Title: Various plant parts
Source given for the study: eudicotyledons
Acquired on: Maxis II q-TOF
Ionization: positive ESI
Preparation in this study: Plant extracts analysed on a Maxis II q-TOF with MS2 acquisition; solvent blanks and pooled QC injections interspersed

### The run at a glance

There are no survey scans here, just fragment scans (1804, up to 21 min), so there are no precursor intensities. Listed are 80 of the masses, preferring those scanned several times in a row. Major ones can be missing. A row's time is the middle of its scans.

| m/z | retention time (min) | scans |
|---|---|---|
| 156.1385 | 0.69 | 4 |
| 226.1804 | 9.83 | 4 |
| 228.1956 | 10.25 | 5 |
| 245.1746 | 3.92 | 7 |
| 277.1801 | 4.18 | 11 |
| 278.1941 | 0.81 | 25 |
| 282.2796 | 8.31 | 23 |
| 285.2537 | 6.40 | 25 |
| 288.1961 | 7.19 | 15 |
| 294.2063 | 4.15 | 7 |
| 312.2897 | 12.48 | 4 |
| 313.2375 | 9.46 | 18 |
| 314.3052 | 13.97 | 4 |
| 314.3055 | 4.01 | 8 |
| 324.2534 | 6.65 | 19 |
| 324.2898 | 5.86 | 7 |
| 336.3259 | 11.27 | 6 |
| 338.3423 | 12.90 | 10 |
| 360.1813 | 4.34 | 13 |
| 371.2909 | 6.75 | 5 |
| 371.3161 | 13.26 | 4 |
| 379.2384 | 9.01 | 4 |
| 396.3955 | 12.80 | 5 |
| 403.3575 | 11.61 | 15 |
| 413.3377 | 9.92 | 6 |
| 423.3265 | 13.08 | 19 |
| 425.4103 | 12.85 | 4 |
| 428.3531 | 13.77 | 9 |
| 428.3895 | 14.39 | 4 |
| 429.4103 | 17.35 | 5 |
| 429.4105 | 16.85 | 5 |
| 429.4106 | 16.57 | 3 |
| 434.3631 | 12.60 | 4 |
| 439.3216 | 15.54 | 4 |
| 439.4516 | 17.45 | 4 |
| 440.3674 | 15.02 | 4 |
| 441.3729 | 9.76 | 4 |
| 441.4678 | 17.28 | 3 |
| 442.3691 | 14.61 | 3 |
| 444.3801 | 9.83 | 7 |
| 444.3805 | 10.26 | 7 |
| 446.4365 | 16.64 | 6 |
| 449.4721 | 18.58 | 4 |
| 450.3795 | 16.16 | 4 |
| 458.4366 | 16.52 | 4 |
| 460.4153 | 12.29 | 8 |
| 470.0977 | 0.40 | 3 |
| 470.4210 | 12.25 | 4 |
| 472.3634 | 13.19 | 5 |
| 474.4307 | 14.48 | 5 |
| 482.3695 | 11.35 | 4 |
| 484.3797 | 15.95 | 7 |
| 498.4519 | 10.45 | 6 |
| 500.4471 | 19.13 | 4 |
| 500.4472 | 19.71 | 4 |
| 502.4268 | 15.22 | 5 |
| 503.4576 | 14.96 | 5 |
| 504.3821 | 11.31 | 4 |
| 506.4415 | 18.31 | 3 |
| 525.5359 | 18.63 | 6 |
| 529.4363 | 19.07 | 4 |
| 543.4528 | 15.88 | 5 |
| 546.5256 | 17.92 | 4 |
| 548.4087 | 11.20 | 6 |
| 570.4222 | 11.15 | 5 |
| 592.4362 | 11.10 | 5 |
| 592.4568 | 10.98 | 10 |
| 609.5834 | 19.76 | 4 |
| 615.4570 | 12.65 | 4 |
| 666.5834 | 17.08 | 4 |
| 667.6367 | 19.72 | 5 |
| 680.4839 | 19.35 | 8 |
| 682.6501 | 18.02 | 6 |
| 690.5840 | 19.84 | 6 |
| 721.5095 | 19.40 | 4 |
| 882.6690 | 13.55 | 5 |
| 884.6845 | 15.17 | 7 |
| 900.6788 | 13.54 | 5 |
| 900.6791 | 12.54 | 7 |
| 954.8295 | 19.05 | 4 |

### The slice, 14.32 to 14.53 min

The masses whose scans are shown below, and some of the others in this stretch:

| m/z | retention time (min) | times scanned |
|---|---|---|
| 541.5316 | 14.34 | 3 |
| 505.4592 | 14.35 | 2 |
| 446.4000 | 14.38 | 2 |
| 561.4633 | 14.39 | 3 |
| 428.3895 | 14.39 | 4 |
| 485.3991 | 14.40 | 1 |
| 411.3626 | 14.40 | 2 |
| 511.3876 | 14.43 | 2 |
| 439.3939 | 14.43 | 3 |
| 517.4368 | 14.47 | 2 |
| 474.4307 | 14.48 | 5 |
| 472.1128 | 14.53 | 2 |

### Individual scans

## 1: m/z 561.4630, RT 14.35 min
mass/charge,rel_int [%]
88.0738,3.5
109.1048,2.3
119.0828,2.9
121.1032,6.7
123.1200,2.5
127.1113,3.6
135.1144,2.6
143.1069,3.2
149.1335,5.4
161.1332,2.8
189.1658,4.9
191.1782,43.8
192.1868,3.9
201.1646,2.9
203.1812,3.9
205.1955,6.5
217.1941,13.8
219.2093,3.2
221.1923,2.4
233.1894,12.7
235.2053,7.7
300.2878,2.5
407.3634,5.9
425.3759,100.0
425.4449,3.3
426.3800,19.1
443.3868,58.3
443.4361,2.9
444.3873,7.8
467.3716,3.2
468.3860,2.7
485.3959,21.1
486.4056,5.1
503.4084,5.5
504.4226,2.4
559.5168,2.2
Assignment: Tentative composition C34H61N2O4+. (p = 0.58).
Assigned peaks:
205.1955: C15H25+
217.1941: C16H25+
233.1894: C16H25O+
235.2053: C16H27O+
407.3634: C25H47N2O2+
425.3759: C30H49O+
443.3868: C30H51O2+
485.3959: C32H53O3+ loss of C2H8N2O
503.4084: C32H55O4+ loss of C2H6N2

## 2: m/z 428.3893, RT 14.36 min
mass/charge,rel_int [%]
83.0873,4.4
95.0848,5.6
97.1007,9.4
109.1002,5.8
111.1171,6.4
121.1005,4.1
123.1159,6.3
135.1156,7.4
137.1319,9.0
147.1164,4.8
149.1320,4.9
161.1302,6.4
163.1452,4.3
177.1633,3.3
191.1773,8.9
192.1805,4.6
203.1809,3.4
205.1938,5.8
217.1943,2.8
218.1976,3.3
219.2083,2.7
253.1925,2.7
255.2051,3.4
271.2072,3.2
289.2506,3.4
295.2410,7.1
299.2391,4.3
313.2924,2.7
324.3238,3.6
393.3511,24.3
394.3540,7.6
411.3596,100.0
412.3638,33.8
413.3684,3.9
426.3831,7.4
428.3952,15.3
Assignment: Likely formula C29H46O ([M+NH4]+, ion C29H50NO+). (p = 0.76).
Assigned peaks:
95.0848: C7H11+
97.1007: C7H13+
109.1002: C8H13+
111.1171: C8H15+
147.1164: C11H15+
205.1938: C15H25+
393.3511: C29H45+ loss of H2O + NH3
411.3596: C29H47O+ loss of NH3

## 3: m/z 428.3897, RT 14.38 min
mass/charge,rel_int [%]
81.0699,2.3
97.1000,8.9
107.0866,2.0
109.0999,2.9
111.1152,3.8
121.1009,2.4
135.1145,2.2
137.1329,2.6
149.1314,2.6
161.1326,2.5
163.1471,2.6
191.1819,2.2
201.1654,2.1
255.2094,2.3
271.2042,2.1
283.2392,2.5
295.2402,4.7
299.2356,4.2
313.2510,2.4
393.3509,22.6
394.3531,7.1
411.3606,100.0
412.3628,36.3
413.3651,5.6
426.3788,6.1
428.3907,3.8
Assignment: Likely formula C29H46O ([M+NH4]+, ion C29H50NO+). (p = 0.77).
Assigned peaks:
299.2356: C21H31O+
393.3509: C29H45+ loss of H2O + NH3
411.3606: C29H47O+ loss of NH3
428.3907: C29H50NO+ (precursor)

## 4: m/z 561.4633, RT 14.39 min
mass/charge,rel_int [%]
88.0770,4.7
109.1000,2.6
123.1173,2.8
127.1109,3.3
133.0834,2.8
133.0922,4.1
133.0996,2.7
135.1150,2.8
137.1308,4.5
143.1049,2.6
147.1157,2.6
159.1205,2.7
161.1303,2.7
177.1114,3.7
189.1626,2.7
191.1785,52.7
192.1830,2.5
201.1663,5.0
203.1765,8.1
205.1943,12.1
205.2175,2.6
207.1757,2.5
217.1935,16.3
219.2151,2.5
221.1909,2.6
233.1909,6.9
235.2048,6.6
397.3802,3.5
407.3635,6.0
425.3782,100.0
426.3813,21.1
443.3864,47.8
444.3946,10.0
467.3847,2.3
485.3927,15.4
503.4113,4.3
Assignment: Tentative composition C34H61N2O4+. (p = 0.58).
Assigned peaks:
205.1943: C15H25+
217.1935: C16H25+
233.1909: C16H25O+
235.2048: C16H27O+
407.3635: C25H47N2O2+
425.3782: C30H49O+
443.3864: C30H51O2+
503.4113: C32H55O4+ loss of C2H6N2

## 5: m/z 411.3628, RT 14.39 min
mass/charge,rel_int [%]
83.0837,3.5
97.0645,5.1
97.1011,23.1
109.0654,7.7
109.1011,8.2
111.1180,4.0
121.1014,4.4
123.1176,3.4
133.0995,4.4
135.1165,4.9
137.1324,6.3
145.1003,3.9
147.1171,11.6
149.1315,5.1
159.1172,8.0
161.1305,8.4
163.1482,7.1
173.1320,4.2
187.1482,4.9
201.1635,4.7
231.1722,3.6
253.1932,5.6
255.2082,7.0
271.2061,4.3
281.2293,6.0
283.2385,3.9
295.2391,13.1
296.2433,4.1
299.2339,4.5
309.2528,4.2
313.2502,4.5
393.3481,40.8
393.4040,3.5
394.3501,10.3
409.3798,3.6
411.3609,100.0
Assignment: Comes out with scan 2, and the two masses fit one molecule, C29H46O, as [M+NH4]+ there and [M+H]+ here. The ion is then C29H47O+.

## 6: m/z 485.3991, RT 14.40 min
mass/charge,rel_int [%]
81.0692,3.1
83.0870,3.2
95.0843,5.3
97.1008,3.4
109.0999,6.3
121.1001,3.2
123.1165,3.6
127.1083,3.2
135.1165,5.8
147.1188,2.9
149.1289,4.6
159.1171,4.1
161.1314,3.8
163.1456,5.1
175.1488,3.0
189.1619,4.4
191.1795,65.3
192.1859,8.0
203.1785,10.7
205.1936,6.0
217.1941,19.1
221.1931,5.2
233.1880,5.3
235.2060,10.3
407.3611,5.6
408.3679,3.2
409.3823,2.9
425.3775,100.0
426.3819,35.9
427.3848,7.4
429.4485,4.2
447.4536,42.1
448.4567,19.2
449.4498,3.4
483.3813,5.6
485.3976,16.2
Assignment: Likely formula C32H52O3 ([M+H]+, ion C32H53O3+). (p = 0.96). Likely class: Prenol lipids.
Assigned peaks:
159.1171: C12H15+
203.1785: C15H23+
205.1936: C15H25+
217.1941: C16H25+
235.2060: C16H27O+
425.3775: C30H49O+ loss of C2H4O2
485.3976: C32H53O3+ (precursor)

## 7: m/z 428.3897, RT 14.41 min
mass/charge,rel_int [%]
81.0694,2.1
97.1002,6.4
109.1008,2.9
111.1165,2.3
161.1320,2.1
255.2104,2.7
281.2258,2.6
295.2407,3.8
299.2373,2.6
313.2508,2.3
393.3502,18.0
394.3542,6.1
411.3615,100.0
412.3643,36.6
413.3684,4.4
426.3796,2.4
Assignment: Likely formula C29H46O ([M+NH4]+, ion C29H50NO+). (p = 0.77).
Assigned peaks:
97.1002: C7H13+
393.3502: C29H45+ loss of H2O + NH3
411.3615: C29H47O+ loss of NH3

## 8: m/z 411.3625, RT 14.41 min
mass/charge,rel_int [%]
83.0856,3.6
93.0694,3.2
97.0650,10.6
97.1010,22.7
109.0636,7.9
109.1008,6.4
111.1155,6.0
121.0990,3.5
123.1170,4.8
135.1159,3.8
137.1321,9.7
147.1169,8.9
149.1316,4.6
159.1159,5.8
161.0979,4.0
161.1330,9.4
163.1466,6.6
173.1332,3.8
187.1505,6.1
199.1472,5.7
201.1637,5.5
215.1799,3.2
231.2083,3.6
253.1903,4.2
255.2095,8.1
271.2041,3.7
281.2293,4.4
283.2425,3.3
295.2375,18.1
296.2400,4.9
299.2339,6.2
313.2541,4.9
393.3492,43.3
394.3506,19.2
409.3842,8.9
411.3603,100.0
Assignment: Comes out with scan 2, and the two masses fit one molecule, C29H46O, as [M+NH4]+ there and [M+H]+ here. That would make the ion C29H47O+.
Assigned peaks:
83.0856: C6H11+
93.0694: C7H9+
97.0650: C6H9O+
97.1010: C7H13+
109.1008: C8H13+
147.1169: C11H15+
159.1159: C12H15+
161.1330: C12H17+
173.1332: C13H17+
199.1472: C15H19+
201.1637: C15H21+
215.1799: C16H23+
255.2095: C19H27+
271.2041: C19H27O+
283.2425: C21H31+
393.3492: C29H45+ loss of H2O
411.3603: C29H47O+ (precursor)
Possible structures for C29H46O [M+H]+ (probability):
CC=C(CCC(C)C1CCC2C3CC=C4CC(=O)CCC4(C)C3CCC12C)C(C)C (0.28)
not listed (0.72)

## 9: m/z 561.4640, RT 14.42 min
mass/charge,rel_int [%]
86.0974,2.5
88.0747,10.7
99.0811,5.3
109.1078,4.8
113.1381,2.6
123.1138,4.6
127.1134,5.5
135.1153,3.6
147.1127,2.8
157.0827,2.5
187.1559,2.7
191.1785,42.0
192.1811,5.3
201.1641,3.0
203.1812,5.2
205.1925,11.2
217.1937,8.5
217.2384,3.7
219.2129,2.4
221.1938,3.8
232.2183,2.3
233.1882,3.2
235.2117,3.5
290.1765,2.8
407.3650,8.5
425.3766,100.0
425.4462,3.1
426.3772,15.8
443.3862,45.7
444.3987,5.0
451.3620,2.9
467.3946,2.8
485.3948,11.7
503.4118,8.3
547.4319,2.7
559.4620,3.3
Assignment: Tentative composition C34H61N2O4+. (p = 0.58).
Assigned peaks:
88.0747: C4H10NO+
99.0811: C6H11O+
217.1937: C16H25+
407.3650: C25H47N2O2+
425.3766: C30H49O+

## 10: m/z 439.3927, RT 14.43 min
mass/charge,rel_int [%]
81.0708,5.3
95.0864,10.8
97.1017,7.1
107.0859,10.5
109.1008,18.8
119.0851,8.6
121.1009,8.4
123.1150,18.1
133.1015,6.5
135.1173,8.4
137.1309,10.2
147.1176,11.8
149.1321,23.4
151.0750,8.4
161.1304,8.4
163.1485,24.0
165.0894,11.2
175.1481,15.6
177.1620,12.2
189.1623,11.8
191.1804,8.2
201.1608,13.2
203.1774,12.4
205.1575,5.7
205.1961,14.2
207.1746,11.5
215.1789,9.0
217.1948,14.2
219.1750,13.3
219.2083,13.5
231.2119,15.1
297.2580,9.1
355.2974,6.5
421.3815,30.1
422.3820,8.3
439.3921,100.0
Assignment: Composition C31H51O+; not identified further. (p = 1.00). Likely class: Prenol lipids.
Assigned peaks:
97.1017: C7H13+
107.0859: C8H11+
109.1008: C8H13+
119.0851: C9H11+
133.1015: C10H13+
147.1176: C11H15+
175.1481: C13H19+
205.1575: C14H21O+
207.1746: C14H23O+
215.1789: C16H23+
217.1948: C16H25+
219.1750: C15H23O+
297.2580: C22H33+
355.2974: C25H39O+ loss of C6H12
421.3815: C31H49+ loss of H2O
439.3921: C31H51O+ (precursor)

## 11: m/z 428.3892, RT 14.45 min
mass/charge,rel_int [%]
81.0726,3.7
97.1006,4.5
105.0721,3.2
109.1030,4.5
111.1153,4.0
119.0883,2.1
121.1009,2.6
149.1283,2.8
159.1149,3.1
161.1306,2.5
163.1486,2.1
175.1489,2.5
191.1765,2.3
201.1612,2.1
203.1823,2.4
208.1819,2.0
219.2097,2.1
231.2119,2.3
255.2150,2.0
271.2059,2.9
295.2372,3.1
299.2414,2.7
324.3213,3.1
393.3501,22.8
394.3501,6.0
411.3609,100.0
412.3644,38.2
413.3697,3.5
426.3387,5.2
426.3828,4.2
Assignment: Likely formula C29H46O ([M+NH4]+, ion C29H50NO+). (p = 0.76).
Assigned peaks:
97.1006: C7H13+
393.3501: C29H45+ loss of H2O + NH3
411.3609: C29H47O+ loss of NH3

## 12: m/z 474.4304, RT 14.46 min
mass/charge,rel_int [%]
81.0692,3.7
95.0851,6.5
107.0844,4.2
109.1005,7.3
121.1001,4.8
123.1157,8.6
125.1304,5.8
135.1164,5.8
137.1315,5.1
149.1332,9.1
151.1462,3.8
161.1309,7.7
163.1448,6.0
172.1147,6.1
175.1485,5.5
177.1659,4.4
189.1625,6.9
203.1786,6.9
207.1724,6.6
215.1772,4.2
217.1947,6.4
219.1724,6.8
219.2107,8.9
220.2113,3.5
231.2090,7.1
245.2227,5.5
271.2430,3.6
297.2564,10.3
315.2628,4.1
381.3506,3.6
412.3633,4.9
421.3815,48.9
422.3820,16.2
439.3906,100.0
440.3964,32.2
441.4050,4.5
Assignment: Likely formula C31H52O2 ([M+NH4]+, ion C31H56NO2+). (p = 0.95).
Assigned peaks:
95.0851: C7H11+
107.0844: C8H11+
109.1005: C8H13+
175.1485: C13H19+
189.1625: C14H21+
203.1786: C15H23+
217.1947: C16H25+
219.2107: C16H27+
421.3815: C31H49+ loss of 2 H2O + NH3
439.3906: C31H51O+ loss of H2O + NH3

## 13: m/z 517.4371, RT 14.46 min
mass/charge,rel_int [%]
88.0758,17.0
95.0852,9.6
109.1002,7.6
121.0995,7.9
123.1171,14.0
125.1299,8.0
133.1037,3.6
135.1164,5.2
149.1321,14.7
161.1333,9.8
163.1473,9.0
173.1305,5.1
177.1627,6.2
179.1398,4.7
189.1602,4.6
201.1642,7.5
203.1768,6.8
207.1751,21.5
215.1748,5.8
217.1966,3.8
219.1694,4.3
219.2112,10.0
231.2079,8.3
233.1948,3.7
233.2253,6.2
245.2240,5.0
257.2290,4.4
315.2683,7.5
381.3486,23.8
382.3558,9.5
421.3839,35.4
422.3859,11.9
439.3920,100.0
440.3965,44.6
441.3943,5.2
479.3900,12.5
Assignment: Candidate ion formulas, none certain: C32H57N2O3+ 0.57. Top candidate: [M+H]+ of C32H56N2O3. Under C32H57N2O3+: fragments: 439.3920 C31H51O+, 421.3839 C31H49+, 381.3486 C23H45N2O2+, 315.2683 C22H35O+, 233.2253 C17H29+, 219.2112 C16H27+, 219.1694 C10H23N2O3+, 215.1748 C11H23N2O2+, 207.1751 C14H23O+, 201.1642 C15H21+, 189.1602 C9H21N2O2+, 179.1398 C7H19N2O3+, 177.1627 C13H21+, 109.1002 C8H13+, 95.0852 C7H11+, 88.0758 C4H10NO+. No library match.

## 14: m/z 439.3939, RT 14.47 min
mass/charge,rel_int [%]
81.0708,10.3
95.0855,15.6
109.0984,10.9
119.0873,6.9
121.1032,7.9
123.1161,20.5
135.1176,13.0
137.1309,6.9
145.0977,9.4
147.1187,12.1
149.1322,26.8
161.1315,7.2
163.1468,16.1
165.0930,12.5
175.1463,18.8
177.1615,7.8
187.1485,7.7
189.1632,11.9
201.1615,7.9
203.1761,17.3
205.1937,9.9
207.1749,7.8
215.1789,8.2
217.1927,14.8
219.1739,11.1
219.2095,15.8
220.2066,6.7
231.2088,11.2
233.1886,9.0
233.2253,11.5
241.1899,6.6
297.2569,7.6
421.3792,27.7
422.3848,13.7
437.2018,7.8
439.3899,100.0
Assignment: Elutes with scan 12, and together they fit one molecule, C31H52O2, as [M+NH4]+ there and [M+H-H2O]+ here. So this ion is probably C31H51O+.

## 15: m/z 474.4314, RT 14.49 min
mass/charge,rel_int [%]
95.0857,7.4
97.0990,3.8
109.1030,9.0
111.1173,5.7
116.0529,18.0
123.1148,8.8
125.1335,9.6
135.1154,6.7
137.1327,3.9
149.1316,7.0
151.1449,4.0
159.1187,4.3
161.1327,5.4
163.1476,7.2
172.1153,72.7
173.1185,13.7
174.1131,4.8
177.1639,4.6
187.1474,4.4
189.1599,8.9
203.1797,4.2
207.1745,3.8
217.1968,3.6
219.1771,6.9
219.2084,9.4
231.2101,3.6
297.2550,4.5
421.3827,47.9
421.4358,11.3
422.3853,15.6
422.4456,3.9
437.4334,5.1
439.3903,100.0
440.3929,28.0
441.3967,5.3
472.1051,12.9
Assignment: Likely formula C31H52O2 ([M+NH4]+, ion C31H56NO2+).

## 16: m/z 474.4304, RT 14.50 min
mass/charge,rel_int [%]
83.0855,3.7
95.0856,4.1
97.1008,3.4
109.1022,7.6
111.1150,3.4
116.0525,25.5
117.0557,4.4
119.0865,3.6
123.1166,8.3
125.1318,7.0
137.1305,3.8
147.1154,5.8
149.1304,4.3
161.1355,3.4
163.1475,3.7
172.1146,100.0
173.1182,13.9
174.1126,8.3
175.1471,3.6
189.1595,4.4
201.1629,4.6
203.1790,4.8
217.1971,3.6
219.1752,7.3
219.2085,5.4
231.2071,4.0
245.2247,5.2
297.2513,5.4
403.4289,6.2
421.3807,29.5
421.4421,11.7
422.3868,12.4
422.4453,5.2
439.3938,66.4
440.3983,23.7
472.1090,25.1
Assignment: Likely formula C31H52O2 ([M+NH4]+, ion C31H56NO2+).

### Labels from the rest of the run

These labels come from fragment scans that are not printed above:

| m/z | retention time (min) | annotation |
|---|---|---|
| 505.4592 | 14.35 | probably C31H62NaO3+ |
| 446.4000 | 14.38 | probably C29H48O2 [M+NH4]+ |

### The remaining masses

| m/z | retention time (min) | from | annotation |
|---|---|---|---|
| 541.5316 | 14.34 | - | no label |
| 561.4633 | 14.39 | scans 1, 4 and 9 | tentatively C34H61N2O4+ |
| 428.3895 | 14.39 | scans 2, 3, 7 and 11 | probably C29H46O [M+NH4]+ |
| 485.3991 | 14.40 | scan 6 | probably C32H52O3 [M+H]+ |
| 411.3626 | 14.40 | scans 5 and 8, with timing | probably [M+H-H2O]+ of the molecule that gives 446.4000 (C29H48O2) |
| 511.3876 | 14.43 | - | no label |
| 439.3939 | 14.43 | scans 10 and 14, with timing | probably [M+H-H2O]+ of the molecule that gives 474.4307 (C31H52O2) |
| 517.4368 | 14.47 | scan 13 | no label |
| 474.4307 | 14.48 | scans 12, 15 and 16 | probably C31H52O2 [M+NH4]+ |
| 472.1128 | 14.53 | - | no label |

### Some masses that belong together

- At 14.38 min, 2 masses probably come from one molecule, C29H48O2: 446.4000 [M+NH4]+ and 411.3626 [M+H-H2O]+.
- At 14.48 min, 2 masses probably come from one molecule, C31H52O2: 474.4307 [M+NH4]+ and 439.3939 [M+H-H2O]+.